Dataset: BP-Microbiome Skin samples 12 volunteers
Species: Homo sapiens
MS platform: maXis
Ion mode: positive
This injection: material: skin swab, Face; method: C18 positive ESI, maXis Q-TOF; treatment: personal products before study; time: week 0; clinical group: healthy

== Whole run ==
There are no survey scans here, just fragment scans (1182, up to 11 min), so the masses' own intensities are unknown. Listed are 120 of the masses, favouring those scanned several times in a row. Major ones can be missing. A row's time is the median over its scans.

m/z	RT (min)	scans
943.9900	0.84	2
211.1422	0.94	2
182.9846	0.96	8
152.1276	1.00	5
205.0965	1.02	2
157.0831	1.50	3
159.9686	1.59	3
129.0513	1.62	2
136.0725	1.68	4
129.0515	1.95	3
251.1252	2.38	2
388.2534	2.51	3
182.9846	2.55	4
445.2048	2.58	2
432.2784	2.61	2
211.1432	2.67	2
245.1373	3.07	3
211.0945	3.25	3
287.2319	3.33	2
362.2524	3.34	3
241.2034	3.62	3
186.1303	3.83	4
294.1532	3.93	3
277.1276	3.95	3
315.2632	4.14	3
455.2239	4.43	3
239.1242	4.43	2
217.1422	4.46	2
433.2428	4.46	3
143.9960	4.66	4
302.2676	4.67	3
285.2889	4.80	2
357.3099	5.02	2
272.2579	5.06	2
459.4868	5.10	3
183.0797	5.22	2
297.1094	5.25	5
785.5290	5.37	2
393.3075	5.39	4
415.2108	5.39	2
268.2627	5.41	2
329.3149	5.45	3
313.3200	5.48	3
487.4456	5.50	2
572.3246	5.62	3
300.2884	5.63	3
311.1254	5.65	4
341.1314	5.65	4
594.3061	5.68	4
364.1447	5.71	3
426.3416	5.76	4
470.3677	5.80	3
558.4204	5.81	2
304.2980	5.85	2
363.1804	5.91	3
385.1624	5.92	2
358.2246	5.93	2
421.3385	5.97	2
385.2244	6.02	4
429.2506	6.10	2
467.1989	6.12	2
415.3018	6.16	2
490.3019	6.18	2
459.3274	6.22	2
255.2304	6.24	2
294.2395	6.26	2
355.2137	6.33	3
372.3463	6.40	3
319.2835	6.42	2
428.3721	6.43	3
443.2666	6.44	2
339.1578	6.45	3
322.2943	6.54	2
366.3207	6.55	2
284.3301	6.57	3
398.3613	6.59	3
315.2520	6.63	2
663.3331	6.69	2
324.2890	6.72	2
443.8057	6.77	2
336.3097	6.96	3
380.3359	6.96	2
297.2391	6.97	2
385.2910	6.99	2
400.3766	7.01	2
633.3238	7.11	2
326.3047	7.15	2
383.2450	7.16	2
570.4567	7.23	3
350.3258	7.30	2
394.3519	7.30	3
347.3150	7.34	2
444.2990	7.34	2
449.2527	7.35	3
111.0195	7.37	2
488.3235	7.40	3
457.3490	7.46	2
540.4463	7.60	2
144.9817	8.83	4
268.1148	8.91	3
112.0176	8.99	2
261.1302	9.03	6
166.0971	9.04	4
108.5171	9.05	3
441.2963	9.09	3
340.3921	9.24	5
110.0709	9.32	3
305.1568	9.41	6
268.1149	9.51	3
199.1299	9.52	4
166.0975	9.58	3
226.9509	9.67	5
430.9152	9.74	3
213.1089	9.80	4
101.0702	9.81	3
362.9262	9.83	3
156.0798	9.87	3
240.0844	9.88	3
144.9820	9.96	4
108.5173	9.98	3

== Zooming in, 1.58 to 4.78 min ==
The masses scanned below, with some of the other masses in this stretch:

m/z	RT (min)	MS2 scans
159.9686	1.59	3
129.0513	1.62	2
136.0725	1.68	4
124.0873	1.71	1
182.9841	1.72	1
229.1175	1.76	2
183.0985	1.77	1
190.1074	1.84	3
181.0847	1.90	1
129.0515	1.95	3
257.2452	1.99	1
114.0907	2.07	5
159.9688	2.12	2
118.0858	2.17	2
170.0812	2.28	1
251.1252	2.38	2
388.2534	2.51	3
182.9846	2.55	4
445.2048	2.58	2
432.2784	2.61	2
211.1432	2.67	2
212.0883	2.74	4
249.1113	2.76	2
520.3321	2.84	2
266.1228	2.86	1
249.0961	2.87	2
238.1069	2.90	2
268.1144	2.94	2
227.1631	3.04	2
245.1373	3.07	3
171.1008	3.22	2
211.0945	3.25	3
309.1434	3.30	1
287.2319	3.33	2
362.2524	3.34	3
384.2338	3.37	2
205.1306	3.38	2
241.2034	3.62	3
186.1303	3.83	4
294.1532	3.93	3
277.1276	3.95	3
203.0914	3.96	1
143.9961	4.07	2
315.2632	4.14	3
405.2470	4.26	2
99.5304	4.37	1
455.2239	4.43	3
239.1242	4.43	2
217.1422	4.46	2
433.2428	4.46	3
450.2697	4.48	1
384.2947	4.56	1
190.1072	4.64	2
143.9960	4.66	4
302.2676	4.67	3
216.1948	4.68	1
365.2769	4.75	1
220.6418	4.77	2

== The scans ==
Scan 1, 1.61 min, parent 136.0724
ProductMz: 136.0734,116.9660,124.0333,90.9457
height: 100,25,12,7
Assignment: Best ion formula, uncertain: C6H11NNaO+. Another ion of the same compound would help confirm this.

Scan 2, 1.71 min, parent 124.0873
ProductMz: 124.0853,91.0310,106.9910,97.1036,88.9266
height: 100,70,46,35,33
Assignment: Best ion formula, uncertain: C6H10N3+. This scan alone may not settle the call. Much of the strong signal is not assigned to this ion.

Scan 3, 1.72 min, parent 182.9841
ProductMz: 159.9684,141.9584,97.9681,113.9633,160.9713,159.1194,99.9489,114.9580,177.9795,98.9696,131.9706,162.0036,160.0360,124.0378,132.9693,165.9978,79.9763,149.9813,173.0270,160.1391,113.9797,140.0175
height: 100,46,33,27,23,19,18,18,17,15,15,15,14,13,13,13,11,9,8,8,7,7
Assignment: Reads as inorganic or metal-containing ion.

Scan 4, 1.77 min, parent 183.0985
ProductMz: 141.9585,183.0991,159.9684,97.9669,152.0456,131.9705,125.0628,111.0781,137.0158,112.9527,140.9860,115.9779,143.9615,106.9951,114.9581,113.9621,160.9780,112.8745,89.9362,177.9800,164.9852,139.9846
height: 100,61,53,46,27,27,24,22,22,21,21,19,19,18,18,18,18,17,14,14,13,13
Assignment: Reads as inorganic or metal-containing ion. This scan alone may not settle the call.

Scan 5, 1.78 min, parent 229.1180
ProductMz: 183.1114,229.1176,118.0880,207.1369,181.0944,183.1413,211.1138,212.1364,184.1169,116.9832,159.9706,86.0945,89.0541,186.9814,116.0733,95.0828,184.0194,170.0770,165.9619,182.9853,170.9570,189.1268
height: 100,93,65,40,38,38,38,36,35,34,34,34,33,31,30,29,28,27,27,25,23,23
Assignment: Ion formula C10H17N2O4+; adduct and structure open. This scan alone may not settle the call. Much of the strong signal is not assigned to this ion.

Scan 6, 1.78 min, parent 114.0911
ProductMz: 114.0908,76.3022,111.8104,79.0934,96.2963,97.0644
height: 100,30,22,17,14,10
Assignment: Ion formula C6H12NO+; adduct and structure open. This scan alone may not settle the call.

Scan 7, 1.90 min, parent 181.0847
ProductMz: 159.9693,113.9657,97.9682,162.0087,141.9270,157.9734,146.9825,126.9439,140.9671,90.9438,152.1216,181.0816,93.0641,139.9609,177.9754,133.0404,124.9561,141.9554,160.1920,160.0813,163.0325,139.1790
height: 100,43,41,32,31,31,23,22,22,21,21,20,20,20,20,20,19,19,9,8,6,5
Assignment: Reads as inorganic or metal-containing ion. This scan alone may not settle the call.

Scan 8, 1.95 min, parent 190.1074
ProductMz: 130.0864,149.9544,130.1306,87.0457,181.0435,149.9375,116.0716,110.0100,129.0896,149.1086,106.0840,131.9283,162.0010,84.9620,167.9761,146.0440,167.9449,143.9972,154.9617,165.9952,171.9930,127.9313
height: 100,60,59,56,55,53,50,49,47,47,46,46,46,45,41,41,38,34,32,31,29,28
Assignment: Best ion formula, uncertain: C8H16NO4+. Much of the strong signal is not assigned to this ion.

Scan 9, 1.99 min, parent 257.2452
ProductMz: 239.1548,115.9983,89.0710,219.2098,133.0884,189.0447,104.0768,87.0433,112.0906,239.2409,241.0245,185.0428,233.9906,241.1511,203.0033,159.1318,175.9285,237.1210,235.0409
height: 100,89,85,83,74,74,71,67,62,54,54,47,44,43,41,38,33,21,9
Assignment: Best ion formula, uncertain: C16H33O2+. This scan alone may not settle the call. Much of the strong signal is not assigned to this ion.

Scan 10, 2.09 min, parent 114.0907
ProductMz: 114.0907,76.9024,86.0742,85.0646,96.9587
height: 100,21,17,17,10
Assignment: Ion formula C6H12NO+; adduct and structure open. This scan alone may not settle the call.

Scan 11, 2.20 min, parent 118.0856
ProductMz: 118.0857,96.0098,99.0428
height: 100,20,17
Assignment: Best ion formula, uncertain: C5H12NO2+. This scan alone may not settle the call.

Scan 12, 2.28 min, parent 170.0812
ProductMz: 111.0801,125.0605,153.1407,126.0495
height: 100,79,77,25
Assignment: Ion formula C8H12NO3+; adduct and structure open.
Fragment ions: m/z 125.0605 C7H9O2+ (loss of CH3NO); m/z 111.0801 C7H11O+ (loss of CHNO2)

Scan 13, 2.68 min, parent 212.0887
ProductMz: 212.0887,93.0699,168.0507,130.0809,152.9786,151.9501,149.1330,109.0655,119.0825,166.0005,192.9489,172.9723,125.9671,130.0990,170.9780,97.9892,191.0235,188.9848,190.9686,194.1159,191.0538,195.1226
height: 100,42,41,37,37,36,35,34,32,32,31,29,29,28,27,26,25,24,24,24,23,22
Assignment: Best ion formula, uncertain: C8H15NNaO4+. Another ion of the same compound would help confirm this. Much of the strong signal is not assigned to this ion.

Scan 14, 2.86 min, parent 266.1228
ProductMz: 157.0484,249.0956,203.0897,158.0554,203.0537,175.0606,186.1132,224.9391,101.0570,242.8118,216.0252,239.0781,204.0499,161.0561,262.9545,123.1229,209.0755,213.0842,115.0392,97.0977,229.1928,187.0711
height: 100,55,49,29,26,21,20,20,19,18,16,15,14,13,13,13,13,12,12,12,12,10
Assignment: Best ion formula, uncertain: C10H20NO7+.
Fragment ions: m/z 249.0956 C10H17O7+ (loss of NH3); m/z 204.0499 C7H10NO6+; m/z 203.0897 C9H15O5+ (loss of CH5NO2); m/z 203.0537 C8H11O6+; m/z 186.1132 C9H16NO3+ (loss of CH4O4); m/z 175.0606 C7H11O5+ (loss of C3H9NO2); m/z 157.0484 C7H9O4+; m/z 115.0392 C5H7O3+

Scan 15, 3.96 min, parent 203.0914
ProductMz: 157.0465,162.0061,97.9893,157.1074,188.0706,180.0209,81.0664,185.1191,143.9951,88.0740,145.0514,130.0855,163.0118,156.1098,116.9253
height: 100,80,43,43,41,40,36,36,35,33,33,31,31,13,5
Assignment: Best ion formula, uncertain: C9H15O5+. May be an in-source fragment. Much of the strong signal is not assigned to this ion.

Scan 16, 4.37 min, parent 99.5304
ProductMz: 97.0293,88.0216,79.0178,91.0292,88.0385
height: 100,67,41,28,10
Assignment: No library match. Formula: undetermined.

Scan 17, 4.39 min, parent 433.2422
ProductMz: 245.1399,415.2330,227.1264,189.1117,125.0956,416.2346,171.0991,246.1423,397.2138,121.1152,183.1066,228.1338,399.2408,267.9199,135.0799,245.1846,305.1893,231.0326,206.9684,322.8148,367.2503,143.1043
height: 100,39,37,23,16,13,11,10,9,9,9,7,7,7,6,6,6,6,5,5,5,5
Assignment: Best ion formula, uncertain: C21H37O9+.
Fragment ions: m/z 415.2330 C21H35O8+ (loss of H2O); m/z 245.1399 C12H21O5+; m/z 227.1264 C12H19O4+; m/z 189.1117 C9H17O4+; m/z 135.0799 C9H11O+; m/z 125.0956 C8H13O+

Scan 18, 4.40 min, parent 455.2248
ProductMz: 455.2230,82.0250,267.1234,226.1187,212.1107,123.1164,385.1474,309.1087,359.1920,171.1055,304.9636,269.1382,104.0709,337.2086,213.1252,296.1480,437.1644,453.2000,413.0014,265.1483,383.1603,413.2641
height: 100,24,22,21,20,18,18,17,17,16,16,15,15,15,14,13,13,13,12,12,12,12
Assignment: Ion formula C21H36NaO9+; adduct and structure open. Another ion of the same compound would help confirm this.

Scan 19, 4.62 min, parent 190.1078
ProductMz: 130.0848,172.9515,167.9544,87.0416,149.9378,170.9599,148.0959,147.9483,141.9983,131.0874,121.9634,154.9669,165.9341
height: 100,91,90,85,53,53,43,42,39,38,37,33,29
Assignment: Best ion formula, uncertain: C8H16NO4+. This scan alone may not settle the call. Much of the strong signal is not assigned to this ion.

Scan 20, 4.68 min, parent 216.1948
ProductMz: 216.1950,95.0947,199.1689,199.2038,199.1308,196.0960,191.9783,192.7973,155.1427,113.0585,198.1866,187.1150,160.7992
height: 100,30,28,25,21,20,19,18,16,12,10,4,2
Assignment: Best ion formula, uncertain: C12H26NO2+. This scan alone may not settle the call.

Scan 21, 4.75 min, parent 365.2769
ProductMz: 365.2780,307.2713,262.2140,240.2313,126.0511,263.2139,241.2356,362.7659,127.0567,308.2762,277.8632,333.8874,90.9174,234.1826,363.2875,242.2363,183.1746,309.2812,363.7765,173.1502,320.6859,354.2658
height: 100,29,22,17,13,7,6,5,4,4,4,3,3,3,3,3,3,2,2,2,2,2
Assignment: [M+Na]+ of C19H38N2O3: Lauramidopropyl betaine, CCCCCCCCCCCC(=O)NCCC[N+](C)(C)CC(=O)[O-], or an isomer much like it.
Fragment ions: m/z 365.2780 precursor; m/z 263.2139 C16H27N2O+; m/z 240.2313 C15H30NO+; m/z 234.1826 C13H25NNaO+; m/z 183.1746 C12H23O+; m/z 126.0511 C4H9NNaO2+

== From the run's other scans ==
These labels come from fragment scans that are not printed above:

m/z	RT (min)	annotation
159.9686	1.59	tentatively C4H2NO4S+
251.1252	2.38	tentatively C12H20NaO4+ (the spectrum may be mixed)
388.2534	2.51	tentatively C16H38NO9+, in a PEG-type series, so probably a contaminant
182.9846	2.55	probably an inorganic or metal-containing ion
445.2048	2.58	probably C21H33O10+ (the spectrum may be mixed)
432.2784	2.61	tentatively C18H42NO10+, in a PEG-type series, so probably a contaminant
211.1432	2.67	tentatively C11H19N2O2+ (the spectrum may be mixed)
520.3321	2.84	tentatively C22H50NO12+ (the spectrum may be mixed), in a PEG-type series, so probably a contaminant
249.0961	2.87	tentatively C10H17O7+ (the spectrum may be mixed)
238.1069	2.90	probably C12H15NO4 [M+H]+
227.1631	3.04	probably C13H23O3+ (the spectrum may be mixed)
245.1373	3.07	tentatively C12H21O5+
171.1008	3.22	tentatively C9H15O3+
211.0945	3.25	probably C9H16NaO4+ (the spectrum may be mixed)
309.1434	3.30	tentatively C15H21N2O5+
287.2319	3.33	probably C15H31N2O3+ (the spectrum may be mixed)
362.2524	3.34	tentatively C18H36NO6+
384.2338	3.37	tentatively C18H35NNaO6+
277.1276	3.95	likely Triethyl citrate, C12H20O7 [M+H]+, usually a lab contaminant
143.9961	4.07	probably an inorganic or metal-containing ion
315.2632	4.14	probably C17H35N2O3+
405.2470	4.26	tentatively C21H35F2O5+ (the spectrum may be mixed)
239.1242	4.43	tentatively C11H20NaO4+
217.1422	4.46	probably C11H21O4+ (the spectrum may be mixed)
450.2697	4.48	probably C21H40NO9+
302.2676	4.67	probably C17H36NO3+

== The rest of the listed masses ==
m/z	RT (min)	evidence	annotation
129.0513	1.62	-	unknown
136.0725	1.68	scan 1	tentatively C6H11NNaO+
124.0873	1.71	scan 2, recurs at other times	tentatively C6H10N3+ (the spectrum may be mixed) (perhaps background, or a peak's tail)
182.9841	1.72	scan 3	probably an inorganic or metal-containing ion
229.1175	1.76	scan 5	probably C10H17N2O4+ (the spectrum may be mixed)
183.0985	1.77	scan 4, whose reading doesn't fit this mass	unknown
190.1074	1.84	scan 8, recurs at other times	tentatively C8H16NO4+ (the spectrum may be mixed) (perhaps background, or a peak's tail)
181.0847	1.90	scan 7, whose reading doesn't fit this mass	unknown
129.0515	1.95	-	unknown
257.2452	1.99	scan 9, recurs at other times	tentatively C16H33O2+ (the spectrum may be mixed) (perhaps background, or a peak's tail)
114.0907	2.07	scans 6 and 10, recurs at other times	probably C6H12NO+ (perhaps background, or a peak's tail)
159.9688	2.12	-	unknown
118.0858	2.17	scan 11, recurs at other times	tentatively C5H12NO2+ (perhaps background, or a peak's tail)
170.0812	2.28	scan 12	C8H12NO3+
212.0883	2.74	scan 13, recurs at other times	tentatively C8H15NNaO4+ (the spectrum may be mixed) (perhaps background, or a peak's tail)
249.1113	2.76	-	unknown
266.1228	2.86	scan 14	tentatively C10H20NO7+
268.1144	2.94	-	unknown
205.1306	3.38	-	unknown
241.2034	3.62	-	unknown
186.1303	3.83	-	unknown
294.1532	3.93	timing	probably [M+NH4]+ of the molecule that gives 277.1276 (likely Triethyl citrate), usually a lab contaminant
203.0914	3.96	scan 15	tentatively C9H15O5+ (the spectrum may be mixed)
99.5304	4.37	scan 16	unknown
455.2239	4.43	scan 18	probably C21H36NaO9+
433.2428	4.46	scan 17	tentatively C21H37O9+
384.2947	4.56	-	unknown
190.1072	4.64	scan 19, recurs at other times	tentatively C8H16NO4+ (the spectrum may be mixed) (perhaps background, or a peak's tail)
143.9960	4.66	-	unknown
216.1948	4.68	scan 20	tentatively C12H26NO2+
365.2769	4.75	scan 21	Lauramidopropyl betaine or an isomer, C19H38N2O3 [M+Na]+, usually a lab contaminant
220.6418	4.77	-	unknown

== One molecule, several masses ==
- At 3.95 min, 2 masses probably come from one molecule, likely Triethyl citrate (C12H20O7), usually a lab contaminant: 277.1276 [M+H]+ and 294.1532 [M+NH4]+.